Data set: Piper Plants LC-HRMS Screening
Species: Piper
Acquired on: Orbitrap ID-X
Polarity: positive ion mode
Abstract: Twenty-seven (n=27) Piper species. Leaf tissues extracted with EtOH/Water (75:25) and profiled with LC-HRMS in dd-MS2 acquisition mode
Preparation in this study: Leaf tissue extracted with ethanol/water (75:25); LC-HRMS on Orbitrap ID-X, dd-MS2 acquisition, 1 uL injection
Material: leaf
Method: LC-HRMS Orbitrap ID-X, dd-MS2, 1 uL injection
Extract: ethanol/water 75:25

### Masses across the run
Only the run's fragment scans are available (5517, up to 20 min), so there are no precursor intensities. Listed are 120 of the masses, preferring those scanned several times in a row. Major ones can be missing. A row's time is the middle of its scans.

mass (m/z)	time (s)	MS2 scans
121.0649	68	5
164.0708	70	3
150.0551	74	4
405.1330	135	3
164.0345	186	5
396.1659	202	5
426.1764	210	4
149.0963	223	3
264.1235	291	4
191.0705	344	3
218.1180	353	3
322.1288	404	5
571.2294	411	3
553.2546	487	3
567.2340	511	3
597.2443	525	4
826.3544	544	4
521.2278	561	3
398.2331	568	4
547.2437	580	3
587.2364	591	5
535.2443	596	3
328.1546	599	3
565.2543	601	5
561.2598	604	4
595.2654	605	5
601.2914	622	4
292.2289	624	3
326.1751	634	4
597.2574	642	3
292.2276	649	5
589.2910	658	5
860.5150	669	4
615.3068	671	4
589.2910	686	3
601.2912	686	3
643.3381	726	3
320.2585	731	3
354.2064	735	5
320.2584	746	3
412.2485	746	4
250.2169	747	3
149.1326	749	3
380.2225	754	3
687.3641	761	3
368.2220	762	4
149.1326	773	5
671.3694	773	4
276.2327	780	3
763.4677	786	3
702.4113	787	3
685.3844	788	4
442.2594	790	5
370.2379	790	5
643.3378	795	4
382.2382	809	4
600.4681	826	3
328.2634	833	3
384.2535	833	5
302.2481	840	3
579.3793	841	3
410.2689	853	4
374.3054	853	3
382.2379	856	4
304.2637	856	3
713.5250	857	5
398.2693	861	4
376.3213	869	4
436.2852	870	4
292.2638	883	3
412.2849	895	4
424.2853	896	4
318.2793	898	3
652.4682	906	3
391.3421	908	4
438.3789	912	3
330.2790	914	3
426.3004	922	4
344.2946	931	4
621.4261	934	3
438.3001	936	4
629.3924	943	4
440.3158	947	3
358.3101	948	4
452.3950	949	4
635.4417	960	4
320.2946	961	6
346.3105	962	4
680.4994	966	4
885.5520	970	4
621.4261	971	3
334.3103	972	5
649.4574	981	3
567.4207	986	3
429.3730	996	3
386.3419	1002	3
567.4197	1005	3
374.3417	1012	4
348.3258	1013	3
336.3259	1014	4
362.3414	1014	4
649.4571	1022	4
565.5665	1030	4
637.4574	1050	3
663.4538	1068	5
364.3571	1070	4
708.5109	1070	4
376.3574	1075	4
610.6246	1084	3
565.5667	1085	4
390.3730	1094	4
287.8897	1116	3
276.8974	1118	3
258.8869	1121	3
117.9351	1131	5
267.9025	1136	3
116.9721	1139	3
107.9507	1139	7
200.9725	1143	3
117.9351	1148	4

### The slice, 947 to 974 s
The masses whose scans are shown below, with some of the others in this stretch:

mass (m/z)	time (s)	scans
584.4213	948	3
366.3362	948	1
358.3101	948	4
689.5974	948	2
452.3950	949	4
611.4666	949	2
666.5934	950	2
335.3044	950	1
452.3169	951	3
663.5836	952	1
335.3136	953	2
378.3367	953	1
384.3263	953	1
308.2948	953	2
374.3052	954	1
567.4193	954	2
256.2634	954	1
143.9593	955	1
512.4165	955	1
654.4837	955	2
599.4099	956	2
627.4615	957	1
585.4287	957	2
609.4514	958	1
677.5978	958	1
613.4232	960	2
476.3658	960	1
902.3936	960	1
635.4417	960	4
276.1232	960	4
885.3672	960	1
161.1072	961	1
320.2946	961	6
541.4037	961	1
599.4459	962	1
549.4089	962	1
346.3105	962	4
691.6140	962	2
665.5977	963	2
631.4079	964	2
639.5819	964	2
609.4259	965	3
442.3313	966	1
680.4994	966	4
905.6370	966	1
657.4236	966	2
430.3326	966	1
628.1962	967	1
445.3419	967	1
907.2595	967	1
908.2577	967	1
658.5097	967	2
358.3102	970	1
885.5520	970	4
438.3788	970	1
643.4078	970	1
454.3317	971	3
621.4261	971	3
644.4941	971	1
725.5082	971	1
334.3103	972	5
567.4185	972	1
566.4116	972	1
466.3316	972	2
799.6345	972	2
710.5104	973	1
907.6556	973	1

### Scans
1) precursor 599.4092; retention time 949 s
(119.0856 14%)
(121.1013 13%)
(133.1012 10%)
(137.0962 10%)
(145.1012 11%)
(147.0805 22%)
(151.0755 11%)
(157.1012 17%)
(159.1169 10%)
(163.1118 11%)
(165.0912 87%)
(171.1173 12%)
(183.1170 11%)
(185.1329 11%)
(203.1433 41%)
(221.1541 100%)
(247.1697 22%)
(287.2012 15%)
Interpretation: Best ion formula, uncertain: C40H55O4+.
Peak formulas, by exact mass: 119.0856 C9H11+; 121.1013 C9H13+; 133.1012 C10H13+; 137.0962 C9H13O+; 145.1012 C11H13+; 147.0805 C10H11O+; 151.0755 C9H11O2+; 157.1012 C12H13+; 159.1169 C12H15+; 163.1118 C11H15O+; 165.0912 C10H13O2+; 171.1173 C13H15+; 183.1170 C14H15+; 185.1329 C14H17+; 203.1433 C14H19O+; 221.1541 C14H21O2+; 247.1697 C16H23O2+; 287.2012 C19H27O2+

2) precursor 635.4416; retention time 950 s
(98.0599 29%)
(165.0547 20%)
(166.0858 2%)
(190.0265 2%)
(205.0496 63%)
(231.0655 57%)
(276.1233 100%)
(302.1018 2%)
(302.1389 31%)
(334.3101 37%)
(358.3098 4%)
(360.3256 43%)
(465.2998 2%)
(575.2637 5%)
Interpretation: Best ion formula, uncertain: C39H59N2O5+.
Peak formulas, by exact mass: 98.0599 C5H8NO+; 165.0547 C9H9O3+; 205.0496 C11H9O4+; 231.0655 C13H11O4+; 276.1233 C15H18NO4+; 302.1389 C17H20NO4+; 334.3101 C22H40NO+; 360.3256 C24H42NO+

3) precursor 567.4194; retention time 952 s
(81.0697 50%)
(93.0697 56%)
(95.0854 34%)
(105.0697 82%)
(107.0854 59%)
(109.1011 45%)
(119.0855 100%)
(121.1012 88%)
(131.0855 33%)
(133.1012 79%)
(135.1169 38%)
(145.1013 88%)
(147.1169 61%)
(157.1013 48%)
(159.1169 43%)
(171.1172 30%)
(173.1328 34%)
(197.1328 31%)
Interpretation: Ion formula C40H55O2+; adduct and structure open. Likely class: Prenol lipids.
Peak formulas, by exact mass: 81.0697 C6H9+; 93.0697 C7H9+; 95.0854 C7H11+; 105.0697 C8H9+; 107.0854 C8H11+; 109.1011 C8H13+; 119.0855 C9H11+; 121.1012 C9H13+; 131.0855 C10H11+; 133.1012 C10H13+; 135.1169 C10H15+; 145.1013 C11H13+; 147.1169 C11H15+; 157.1013 C12H13+; 159.1169 C12H15+; 171.1172 C13H15+; 173.1328 C13H17+; 197.1328 C15H17+

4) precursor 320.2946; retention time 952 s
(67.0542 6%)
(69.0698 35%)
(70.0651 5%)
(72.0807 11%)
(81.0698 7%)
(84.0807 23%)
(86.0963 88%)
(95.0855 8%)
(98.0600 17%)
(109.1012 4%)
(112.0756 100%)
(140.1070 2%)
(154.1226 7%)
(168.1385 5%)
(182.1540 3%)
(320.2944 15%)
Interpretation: Tentatively the lipid FA 16:2 amide of piperidine (C21H37NO, [M+H]+).
Peak formulas, by exact mass: 67.0542 C5H7+; 69.0698 C5H9+; 70.0651 C4H8N+; 72.0807 C4H10N+; 81.0698 C6H9+; 84.0807 C5H10N+; 86.0963 C5H12N+; 95.0855 C7H11+; 98.0600 C5H8NO+; 112.0756 C6H10NO+; 154.1226 C9H16NO+; 168.1385 C10H18NO+; 320.2944 C21H38NO+ (precursor)

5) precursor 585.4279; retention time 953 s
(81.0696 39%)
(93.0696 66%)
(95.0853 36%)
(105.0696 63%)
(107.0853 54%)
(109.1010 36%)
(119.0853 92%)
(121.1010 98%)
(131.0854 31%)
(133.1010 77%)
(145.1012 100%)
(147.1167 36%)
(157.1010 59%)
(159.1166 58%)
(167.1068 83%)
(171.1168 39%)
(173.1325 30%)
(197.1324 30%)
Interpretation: [M+H]+ of C40H56O3. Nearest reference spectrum Antheraxanthin, CC(C=CC=C(C)C=CC1=C(C)CC(O)CC1(C)C)=CC=CC=C(C)C=CC=C(C)C=CC12OC1(C)CC(O)CC2(C)C; the fit is partial, so an isomer is as likely.
Peak formulas, by exact mass: 93.0696 C7H9+; 95.0853 C7H11+; 105.0696 C8H9+; 107.0853 C8H11+; 109.1010 C8H13+; 119.0853 C9H11+; 121.1010 C9H13+; 131.0854 C10H11+; 133.1010 C10H13+; 145.1012 C11H13+; 147.1167 C11H15+; 157.1010 C12H13+; 159.1166 C12H15+; 171.1168 C13H15+; 173.1325 C13H17+; 197.1324 C15H17+

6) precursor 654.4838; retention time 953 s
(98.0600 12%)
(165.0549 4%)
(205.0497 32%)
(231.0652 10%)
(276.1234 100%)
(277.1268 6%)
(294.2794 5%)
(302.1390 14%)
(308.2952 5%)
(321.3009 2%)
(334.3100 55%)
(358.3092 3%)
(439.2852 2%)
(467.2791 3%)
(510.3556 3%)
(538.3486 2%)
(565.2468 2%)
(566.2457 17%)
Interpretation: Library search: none. Tentative formulas, best first: C39H64N3O5+, score 0.20. Fragments with one fitting formula: 98.0600 C5H8NO+.

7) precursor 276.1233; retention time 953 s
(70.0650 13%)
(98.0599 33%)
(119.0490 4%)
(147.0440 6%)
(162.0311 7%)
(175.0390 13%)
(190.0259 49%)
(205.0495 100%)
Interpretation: Ion formula C15H18NO4+; adduct and structure open.
Peak formulas, by exact mass: 70.0650 C4H8N+; 98.0599 C5H8NO+; 147.0440 C9H7O2+; 175.0390 C10H7O3+; 190.0259 C10H6O4+•; 205.0495 C11H9O4+ loss of C4H9N

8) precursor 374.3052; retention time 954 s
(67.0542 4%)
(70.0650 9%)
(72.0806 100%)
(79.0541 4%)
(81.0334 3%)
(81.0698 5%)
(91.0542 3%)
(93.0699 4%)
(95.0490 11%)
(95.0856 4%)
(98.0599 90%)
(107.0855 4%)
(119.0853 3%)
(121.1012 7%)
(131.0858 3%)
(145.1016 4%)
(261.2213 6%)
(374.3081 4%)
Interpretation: Ion formula C24H40NO2+; adduct and structure open.
Peak formulas, by exact mass: 67.0542 C5H7+; 70.0650 C4H8N+; 72.0806 C4H10N+; 81.0698 C6H9+; 95.0490 C6H7O+; 95.0856 C7H11+; 98.0599 C5H8NO+; 107.0855 C8H11+; 121.1012 C9H13+; 145.1016 C11H13+; 261.2213 C18H29O+; 374.3081 C24H40NO2+ (precursor)

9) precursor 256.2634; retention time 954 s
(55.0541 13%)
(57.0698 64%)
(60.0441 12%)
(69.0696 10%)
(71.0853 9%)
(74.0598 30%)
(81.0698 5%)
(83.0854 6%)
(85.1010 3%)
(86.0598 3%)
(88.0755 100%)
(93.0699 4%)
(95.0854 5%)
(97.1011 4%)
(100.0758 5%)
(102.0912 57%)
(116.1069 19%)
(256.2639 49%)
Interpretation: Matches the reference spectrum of Palmitamide. Formula C16H33NO, ion [M+H]+, structure CCCCCCCCCCCCCCCC(N)=O. Shorthand FA 16:0 amide. Branching and double-bond position are not determined by this spectrum.
Peak formulas, by exact mass: 55.0541 C4H7+; 57.0698 C4H9+; 69.0696 C5H9+; 71.0853 C5H11+; 74.0598 C3H8NO+; 81.0698 C6H9+; 83.0854 C6H11+; 85.1010 C6H13+; 86.0598 C4H8NO+; 88.0755 C4H10NO+; 95.0854 C7H11+; 97.1011 C7H13+; 100.0758 C5H10NO+; 102.0912 C5H12NO+; 116.1069 C6H14NO+; 256.2639 C16H34NO+ (precursor)

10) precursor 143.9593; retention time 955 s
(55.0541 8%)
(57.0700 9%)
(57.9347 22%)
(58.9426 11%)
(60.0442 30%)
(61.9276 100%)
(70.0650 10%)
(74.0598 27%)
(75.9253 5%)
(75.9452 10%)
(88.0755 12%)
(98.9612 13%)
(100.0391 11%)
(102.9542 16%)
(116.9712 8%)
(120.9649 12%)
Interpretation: Reads as inorganic or metal-containing ion.

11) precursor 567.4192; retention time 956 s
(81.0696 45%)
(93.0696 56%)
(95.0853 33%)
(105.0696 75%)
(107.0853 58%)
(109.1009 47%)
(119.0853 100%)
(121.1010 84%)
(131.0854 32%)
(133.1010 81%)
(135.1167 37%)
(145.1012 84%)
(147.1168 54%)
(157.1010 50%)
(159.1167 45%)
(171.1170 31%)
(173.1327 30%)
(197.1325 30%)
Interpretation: Comes out with scan 5, and the two masses fit one molecule, C40H56O3, as [M+H]+ there and [M+H-H2O]+ here. The ion is then C40H55O2+.
Peak formulas, by exact mass: 81.0696 C6H9+; 93.0696 C7H9+; 95.0853 C7H11+; 105.0696 C8H9+; 107.0853 C8H11+; 109.1009 C8H13+; 119.0853 C9H11+; 121.1010 C9H13+; 131.0854 C10H11+; 133.1010 C10H13+; 135.1167 C10H15+; 145.1012 C11H13+; 147.1168 C11H15+; 157.1010 C12H13+; 159.1167 C12H15+; 171.1170 C13H15+; 173.1327 C13H17+; 197.1325 C15H17+

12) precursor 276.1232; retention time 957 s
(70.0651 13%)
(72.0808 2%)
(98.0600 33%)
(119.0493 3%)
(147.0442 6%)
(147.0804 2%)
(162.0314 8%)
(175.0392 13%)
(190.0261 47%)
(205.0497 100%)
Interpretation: Ion formula C15H18NO4+; adduct and structure open.
Peak formulas, by exact mass: 70.0651 C4H8N+; 98.0600 C5H8NO+; 147.0442 C9H7O2+; 175.0392 C10H7O3+; 190.0261 C10H6O4+•; 205.0497 C11H9O4+ loss of C4H9N

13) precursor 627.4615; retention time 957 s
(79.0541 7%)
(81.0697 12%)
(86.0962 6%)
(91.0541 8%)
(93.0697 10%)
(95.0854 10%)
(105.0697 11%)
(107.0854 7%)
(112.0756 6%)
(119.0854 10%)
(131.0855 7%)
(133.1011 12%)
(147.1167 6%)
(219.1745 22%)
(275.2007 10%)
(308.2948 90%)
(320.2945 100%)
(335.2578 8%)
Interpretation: Ion formula C39H63O6+; adduct and structure open. A better scan would help confirm this. Much of the strong signal is not assigned to this ion.

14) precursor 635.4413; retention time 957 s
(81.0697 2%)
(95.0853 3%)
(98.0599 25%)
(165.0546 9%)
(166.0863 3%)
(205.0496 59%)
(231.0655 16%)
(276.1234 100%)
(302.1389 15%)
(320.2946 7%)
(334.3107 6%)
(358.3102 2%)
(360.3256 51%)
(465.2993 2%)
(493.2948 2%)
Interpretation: Best ion formula, uncertain: C39H59N2O5+. Likely class: Benzodioxoles.
Peak formulas, by exact mass: 98.0599 C5H8NO+; 165.0546 C9H9O3+; 205.0496 C11H9O4+; 231.0655 C13H11O4+; 276.1234 C15H18NO4+; 302.1389 C17H20NO4+; 320.2946 C21H38NO+; 334.3107 C22H40NO+; 360.3256 C24H42NO+

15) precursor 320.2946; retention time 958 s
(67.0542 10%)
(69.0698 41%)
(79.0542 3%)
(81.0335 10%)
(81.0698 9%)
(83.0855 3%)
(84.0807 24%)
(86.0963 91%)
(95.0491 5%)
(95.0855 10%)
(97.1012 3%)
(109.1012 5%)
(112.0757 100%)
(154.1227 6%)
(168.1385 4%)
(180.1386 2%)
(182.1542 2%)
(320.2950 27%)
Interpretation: Tentatively the lipid FA 16:2 amide of piperidine (C21H37NO, [M+H]+).
Peak formulas, by exact mass: 67.0542 C5H7+; 69.0698 C5H9+; 81.0335 C5H5O+; 81.0698 C6H9+; 84.0807 C5H10N+; 86.0963 C5H12N+; 95.0491 C6H7O+; 95.0855 C7H11+; 109.1012 C8H13+; 112.0757 C6H10NO+; 154.1227 C9H16NO+; 168.1385 C10H18NO+; 320.2950 C21H38NO+ (precursor)

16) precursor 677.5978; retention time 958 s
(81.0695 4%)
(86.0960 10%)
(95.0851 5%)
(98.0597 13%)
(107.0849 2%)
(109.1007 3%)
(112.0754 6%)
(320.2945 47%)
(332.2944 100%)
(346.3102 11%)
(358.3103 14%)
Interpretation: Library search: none. Tentative formulas, best first: C45H77N2O2+, score 0.38. Fragments with one fitting formula: 112.0754 C6H10NO+, 98.0597 C5H8NO+, 86.0960 C5H12N+.

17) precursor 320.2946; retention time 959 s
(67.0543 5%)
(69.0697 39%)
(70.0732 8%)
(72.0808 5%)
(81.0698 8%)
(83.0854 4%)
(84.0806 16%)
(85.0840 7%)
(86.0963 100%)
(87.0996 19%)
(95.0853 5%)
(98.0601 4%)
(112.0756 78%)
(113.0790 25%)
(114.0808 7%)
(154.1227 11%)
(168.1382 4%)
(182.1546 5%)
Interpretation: Tentatively the lipid FA 16:2 amide of piperidine (C21H37NO, [M+H]+).
Peak formulas, by exact mass: 67.0543 C5H7+; 69.0697 C5H9+; 72.0808 C4H10N+; 81.0698 C6H9+; 84.0806 C5H10N+; 86.0963 C5H12N+; 95.0853 C7H11+; 112.0756 C6H10NO+; 154.1227 C9H16NO+; 168.1382 C10H18NO+; 182.1546 C11H20NO+

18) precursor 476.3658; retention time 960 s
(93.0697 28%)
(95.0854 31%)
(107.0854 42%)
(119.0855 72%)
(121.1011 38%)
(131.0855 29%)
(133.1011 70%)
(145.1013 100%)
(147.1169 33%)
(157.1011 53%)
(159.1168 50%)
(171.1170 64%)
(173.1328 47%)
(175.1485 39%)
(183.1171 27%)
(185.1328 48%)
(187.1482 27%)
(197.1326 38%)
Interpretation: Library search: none. Tentative formulas, best first: C29H51NO2P+, score 0.13. Fragments with one fitting formula: 173.1328 C13H17+, 171.1170 C13H15+, 159.1168 C12H15+, 157.1011 C12H13+, 147.1169 C11H15+, 145.1013 C11H13+, 133.1011 C10H13+, 131.0855 C10H11+, 121.1011 C9H13+, 119.0855 C9H11+, 107.0854 C8H11+, 95.0854 C7H11+, 93.0697 C7H9+.

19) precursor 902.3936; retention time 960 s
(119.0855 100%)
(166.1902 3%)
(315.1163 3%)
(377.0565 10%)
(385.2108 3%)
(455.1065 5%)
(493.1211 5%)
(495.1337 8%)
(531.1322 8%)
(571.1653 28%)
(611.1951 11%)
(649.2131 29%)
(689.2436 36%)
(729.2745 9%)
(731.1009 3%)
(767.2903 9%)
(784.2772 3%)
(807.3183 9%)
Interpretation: Best ion formula, uncertain: C53H62NO8P2+. Another ion of the same compound would help confirm this.
Peak formulas, by exact mass: 119.0855 C9H11+; 377.0565 C21H14O5P+; 531.1322 C26H29O8P2+; 611.1951 C32H37O8P2+; 689.2436 C38H43O8P2+; 729.2745 C41H47O8P2+; 767.2903 C44H49O8P2+; 807.3183 C47H53O8P2+ loss of C6H9N

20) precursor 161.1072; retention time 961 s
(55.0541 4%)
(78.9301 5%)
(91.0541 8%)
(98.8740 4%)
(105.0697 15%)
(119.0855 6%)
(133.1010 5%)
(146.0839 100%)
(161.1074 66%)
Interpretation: Ion formula C10H13N2+; adduct and structure open.
Peak formulas, by exact mass: 55.0541 C4H7+; 91.0541 C7H7+ loss of C3H6N2; 105.0697 C8H9+ loss of C2H4N2; 119.0855 C9H11+ loss of CH2N2; 146.0839 C9H10N2+•; 161.1074 C10H13N2+ (precursor)

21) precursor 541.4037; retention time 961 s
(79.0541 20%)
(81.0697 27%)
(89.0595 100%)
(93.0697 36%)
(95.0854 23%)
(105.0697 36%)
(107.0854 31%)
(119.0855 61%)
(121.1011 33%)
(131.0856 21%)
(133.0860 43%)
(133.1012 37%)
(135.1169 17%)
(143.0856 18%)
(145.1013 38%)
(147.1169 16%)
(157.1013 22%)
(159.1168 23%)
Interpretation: Best ion formula, uncertain: C38H53O2+.
Candidates for C38H52O2 [M+H]+, with the chance of each: CC(C=CC=C(C)C=CC1=C(C)CC(O)CC1(C)C)=CC=CC=C(C)C=CC=C(C)C=CC1CCC(O)C=C1C: 0.13; CC(C=CC=C(C)C=CC1=C(C)CC(O)CC1C)=CC=CC=C(C)C=CC=C(C)C=CC1=C(C)CC(O)CC1C: 0.11; CC(C=CC=C(C)C=CC1=CCC(O)CC1(C)C)=CC=CC=C(C)C=CC=C(C)C=CC1C=CC(O)CC1(C)C: 0.05; CC(C=CC=C(C)C=CC1=C(C)CC(O)C1(C)C)=CC=CC=C(C)C=CC=C(C)C=CC1=C(C)CC(O)C1(C)C: 0.03; none of these: 0.68
Peak formulas, by exact mass: 79.0541 C6H7+; 81.0697 C6H9+; 93.0697 C7H9+; 95.0854 C7H11+; 105.0697 C8H9+; 107.0854 C8H11+; 119.0855 C9H11+; 121.1011 C9H13+; 131.0856 C10H11+; 133.1012 C10H13+; 135.1169 C10H15+; 143.0856 C11H11+; 145.1013 C11H13+; 147.1169 C11H15+; 157.1013 C12H13+; 159.1168 C12H15+

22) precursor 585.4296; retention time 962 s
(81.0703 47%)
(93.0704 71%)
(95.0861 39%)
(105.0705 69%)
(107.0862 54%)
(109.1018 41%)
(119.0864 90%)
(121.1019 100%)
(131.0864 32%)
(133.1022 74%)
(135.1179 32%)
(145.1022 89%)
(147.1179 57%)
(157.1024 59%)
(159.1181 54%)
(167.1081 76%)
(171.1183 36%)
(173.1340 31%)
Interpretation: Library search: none. No formula scored well. Fragments with one fitting formula: 95.0861 C7H11+, 93.0704 C7H9+, 81.0703 C6H9+.

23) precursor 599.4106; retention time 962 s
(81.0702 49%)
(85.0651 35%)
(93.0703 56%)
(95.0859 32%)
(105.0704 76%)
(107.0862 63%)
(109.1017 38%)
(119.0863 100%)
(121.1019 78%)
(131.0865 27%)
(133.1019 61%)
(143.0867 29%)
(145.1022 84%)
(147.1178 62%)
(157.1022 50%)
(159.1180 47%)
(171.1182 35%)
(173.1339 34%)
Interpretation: Best ion formula, uncertain: C40H55O4+. A better scan would help confirm this.
Peak formulas, by exact mass: 81.0702 C6H9+; 85.0651 C5H9O+; 93.0703 C7H9+; 95.0859 C7H11+; 105.0704 C8H9+; 107.0862 C8H11+; 109.1017 C8H13+; 119.0863 C9H11+; 121.1019 C9H13+; 133.1019 C10H13+

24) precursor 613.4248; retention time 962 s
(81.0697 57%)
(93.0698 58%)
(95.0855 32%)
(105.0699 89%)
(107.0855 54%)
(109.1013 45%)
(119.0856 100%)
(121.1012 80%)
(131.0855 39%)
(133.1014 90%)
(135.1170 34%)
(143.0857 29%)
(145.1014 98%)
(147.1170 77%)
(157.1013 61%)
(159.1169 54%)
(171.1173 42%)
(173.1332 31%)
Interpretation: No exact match. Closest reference: Astaxanthin, CC(C=CC=C(C)C=CC1C(C)C(=O)C(=O)CC1(C)C)=CC=CC=C(C)C=CC=C(C)C=CC1C(C)C(=O)C(=O)CC1(C)C ([M+H]+ 597.3938), shifted by +16.0313 (+CH4). That gives C41H56O4 ([M+H]+). The link is tentative.
Peak formulas, by exact mass: 81.0697 C6H9+; 93.0698 C7H9+; 95.0855 C7H11+; 105.0699 C8H9+; 107.0855 C8H11+; 109.1013 C8H13+; 119.0856 C9H11+; 121.1012 C9H13+; 131.0855 C10H11+; 133.1014 C10H13+; 135.1170 C10H15+; 143.0857 C11H11+; 145.1014 C11H13+; 147.1170 C11H15+; 157.1013 C12H13+; 159.1169 C12H15+; 171.1173 C13H15+; 173.1332 C13H17+

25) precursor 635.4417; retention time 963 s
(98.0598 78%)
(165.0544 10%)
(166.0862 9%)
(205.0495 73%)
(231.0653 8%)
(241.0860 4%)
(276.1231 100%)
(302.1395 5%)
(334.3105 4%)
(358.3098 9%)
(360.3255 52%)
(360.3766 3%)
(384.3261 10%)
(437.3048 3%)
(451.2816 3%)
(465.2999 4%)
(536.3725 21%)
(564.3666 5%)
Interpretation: Best ion formula, uncertain: C39H59N2O5+.
Peak formulas, by exact mass: 98.0598 C5H8NO+; 165.0544 C9H9O3+; 166.0862 C9H12NO2+; 205.0495 C11H9O4+; 231.0653 C13H11O4+; 241.0860 C15H13O3+; 276.1231 C15H18NO4+; 302.1395 C17H20NO4+; 334.3105 C22H40NO+; 358.3098 C24H40NO+; 360.3255 C24H42NO+; 384.3261 C26H42NO+; 465.2999 C30H41O4+; 536.3725 C34H50NO4+ loss of C5H9NO; 564.3666 C35H50NO5+ loss of C4H9N

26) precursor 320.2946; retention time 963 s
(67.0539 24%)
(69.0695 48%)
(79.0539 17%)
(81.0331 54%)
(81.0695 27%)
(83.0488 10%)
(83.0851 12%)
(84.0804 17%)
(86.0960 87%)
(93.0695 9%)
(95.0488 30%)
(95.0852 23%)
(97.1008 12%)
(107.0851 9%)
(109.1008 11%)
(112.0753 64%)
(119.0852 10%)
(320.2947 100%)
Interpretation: Tentatively the lipid FA 16:2 amide of piperidine (C21H37NO, [M+H]+).
Peak formulas, by exact mass: 67.0539 C5H7+; 69.0695 C5H9+; 79.0539 C6H7+; 81.0331 C5H5O+; 81.0695 C6H9+; 83.0488 C5H7O+; 83.0851 C6H11+; 84.0804 C5H10N+; 86.0960 C5H12N+; 93.0695 C7H9+; 95.0488 C6H7O+; 95.0852 C7H11+; 97.1008 C7H13+; 107.0851 C8H11+; 109.1008 C8H13+; 112.0753 C6H10NO+; 119.0852 C9H11+; 320.2947 C21H38NO+ (precursor)

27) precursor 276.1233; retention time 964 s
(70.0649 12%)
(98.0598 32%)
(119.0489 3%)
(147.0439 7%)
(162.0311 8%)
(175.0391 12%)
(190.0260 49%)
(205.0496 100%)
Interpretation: Ion formula C15H18NO4+; adduct and structure open.
Peak formulas, by exact mass: 70.0649 C4H8N+; 98.0598 C5H8NO+; 147.0439 C9H7O2+; 175.0391 C10H7O3+; 190.0260 C10H6O4+•; 205.0496 C11H9O4+ loss of C4H9N

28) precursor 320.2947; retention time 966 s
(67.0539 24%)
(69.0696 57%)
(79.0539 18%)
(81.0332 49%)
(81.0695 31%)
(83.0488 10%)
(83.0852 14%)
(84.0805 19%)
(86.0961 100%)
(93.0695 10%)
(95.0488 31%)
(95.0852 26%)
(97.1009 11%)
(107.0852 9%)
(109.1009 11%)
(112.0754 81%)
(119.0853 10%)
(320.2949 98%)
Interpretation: Ion formula C21H38NO+; adduct and structure open.
Peak formulas, by exact mass: 67.0539 C5H7+; 69.0696 C5H9+; 79.0539 C6H7+; 81.0332 C5H5O+; 81.0695 C6H9+; 83.0488 C5H7O+; 83.0852 C6H11+; 84.0805 C5H10N+; 86.0961 C5H12N+; 93.0695 C7H9+; 95.0488 C6H7O+; 95.0852 C7H11+; 97.1009 C7H13+; 107.0852 C8H11+; 109.1009 C8H13+; 112.0754 C6H10NO+; 119.0853 C9H11+; 320.2949 C21H38NO+ (precursor)

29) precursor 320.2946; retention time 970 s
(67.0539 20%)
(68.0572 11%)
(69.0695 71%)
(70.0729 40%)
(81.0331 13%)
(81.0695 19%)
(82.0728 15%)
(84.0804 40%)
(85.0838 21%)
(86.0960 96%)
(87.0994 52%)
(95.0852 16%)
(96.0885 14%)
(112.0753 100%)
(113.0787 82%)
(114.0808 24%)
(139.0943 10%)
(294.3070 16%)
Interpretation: Tentatively the lipid FA 16:2 amide of piperidine (C21H37NO, [M+H]+). A better scan would help confirm this.
Peak formulas, by exact mass: 67.0539 C5H7+; 69.0695 C5H9+; 81.0331 C5H5O+; 81.0695 C6H9+; 84.0804 C5H10N+; 86.0960 C5H12N+; 95.0852 C7H11+; 112.0753 C6H10NO+

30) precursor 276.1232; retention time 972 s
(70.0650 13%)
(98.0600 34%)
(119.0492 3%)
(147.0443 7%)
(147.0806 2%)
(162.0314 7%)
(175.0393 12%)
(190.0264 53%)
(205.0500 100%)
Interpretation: Ion formula C15H18NO4+; adduct and structure open.
Peak formulas, by exact mass: 70.0650 C4H8N+; 98.0600 C5H8NO+; 147.0443 C9H7O2+; 175.0393 C10H7O3+; 190.0264 C10H6O4+•; 205.0500 C11H9O4+ loss of C4H9N

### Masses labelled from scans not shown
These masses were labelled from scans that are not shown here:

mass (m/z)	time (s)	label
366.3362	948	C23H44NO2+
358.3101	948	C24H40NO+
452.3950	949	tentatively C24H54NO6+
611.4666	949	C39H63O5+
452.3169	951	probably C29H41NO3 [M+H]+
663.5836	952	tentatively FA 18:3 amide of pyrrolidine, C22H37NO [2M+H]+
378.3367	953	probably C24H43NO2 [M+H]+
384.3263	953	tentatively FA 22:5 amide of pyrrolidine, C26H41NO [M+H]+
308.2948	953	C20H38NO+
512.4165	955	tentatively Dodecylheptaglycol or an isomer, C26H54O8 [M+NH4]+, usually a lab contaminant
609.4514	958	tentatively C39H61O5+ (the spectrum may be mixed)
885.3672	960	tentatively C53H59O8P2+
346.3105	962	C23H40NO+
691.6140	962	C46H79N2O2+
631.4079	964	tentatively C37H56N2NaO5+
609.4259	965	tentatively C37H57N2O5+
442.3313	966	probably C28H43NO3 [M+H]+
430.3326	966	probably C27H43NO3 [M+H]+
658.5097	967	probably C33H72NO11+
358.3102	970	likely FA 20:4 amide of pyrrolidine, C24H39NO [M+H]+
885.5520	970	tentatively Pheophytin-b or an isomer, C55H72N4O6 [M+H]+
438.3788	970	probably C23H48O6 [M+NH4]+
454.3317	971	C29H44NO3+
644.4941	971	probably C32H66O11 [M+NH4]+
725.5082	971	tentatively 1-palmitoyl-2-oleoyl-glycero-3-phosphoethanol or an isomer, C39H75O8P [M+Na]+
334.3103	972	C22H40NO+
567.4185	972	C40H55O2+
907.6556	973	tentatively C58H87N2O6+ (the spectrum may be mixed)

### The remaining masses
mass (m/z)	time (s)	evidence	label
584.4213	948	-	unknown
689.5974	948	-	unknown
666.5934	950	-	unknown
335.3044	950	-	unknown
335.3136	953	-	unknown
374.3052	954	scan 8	C24H40NO2+
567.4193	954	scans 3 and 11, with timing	probably [M+H-H2O]+ of the molecule that gives 585.4287 (tentatively Antheraxanthin or an isomer)
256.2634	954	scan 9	putatively Palmitamide or an isomer, C16H33NO [M+H]+, usually a lab contaminant
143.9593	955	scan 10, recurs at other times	probably an inorganic or metal-containing ion (perhaps background, or a peak's tail)
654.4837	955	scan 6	unknown
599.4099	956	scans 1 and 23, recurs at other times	tentatively C40H55O4+ (perhaps background, or a peak's tail)
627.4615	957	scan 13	probably C39H63O6+ (the spectrum may be mixed)
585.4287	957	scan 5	tentatively Antheraxanthin or an isomer, C40H56O3 [M+H]+
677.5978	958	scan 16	unknown
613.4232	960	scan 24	probably C41H56O4 [M+H]+
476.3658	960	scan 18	unknown
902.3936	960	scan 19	tentatively C53H62NO8P2+
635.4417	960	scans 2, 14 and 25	tentatively C39H59N2O5+
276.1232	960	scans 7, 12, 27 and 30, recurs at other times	C15H18NO4+ (perhaps background, or a peak's tail)
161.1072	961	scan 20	C10H13N2+
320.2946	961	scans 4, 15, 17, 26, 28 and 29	tentatively FA 16:2 amide of piperidine, C21H37NO [M+H]+
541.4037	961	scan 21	tentatively C38H53O2+
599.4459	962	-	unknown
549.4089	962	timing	probably [M+H-2H2O]+ of the molecule that gives 585.4287 (tentatively Antheraxanthin or an isomer)
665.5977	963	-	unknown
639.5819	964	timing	probably [2M+H]+ of the molecule that gives 320.2946 (tentatively FA 16:2 amide of piperidine)
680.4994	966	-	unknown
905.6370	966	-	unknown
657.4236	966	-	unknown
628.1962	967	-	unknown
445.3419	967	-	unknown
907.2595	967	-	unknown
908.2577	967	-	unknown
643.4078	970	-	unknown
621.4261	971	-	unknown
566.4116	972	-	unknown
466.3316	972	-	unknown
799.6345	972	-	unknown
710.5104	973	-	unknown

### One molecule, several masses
- At 957 s, 3 masses probably come from one molecule, tentatively Antheraxanthin or an isomer (C40H56O3): 585.4287 [M+H]+, 567.4193 [M+H-H2O]+ and 549.4089 [M+H-2H2O]+.
- At 961 s, 2 masses probably come from one molecule, tentatively FA 16:2 amide of piperidine (C21H37NO): 320.2946 [M+H]+ and 639.5819 [2M+H]+.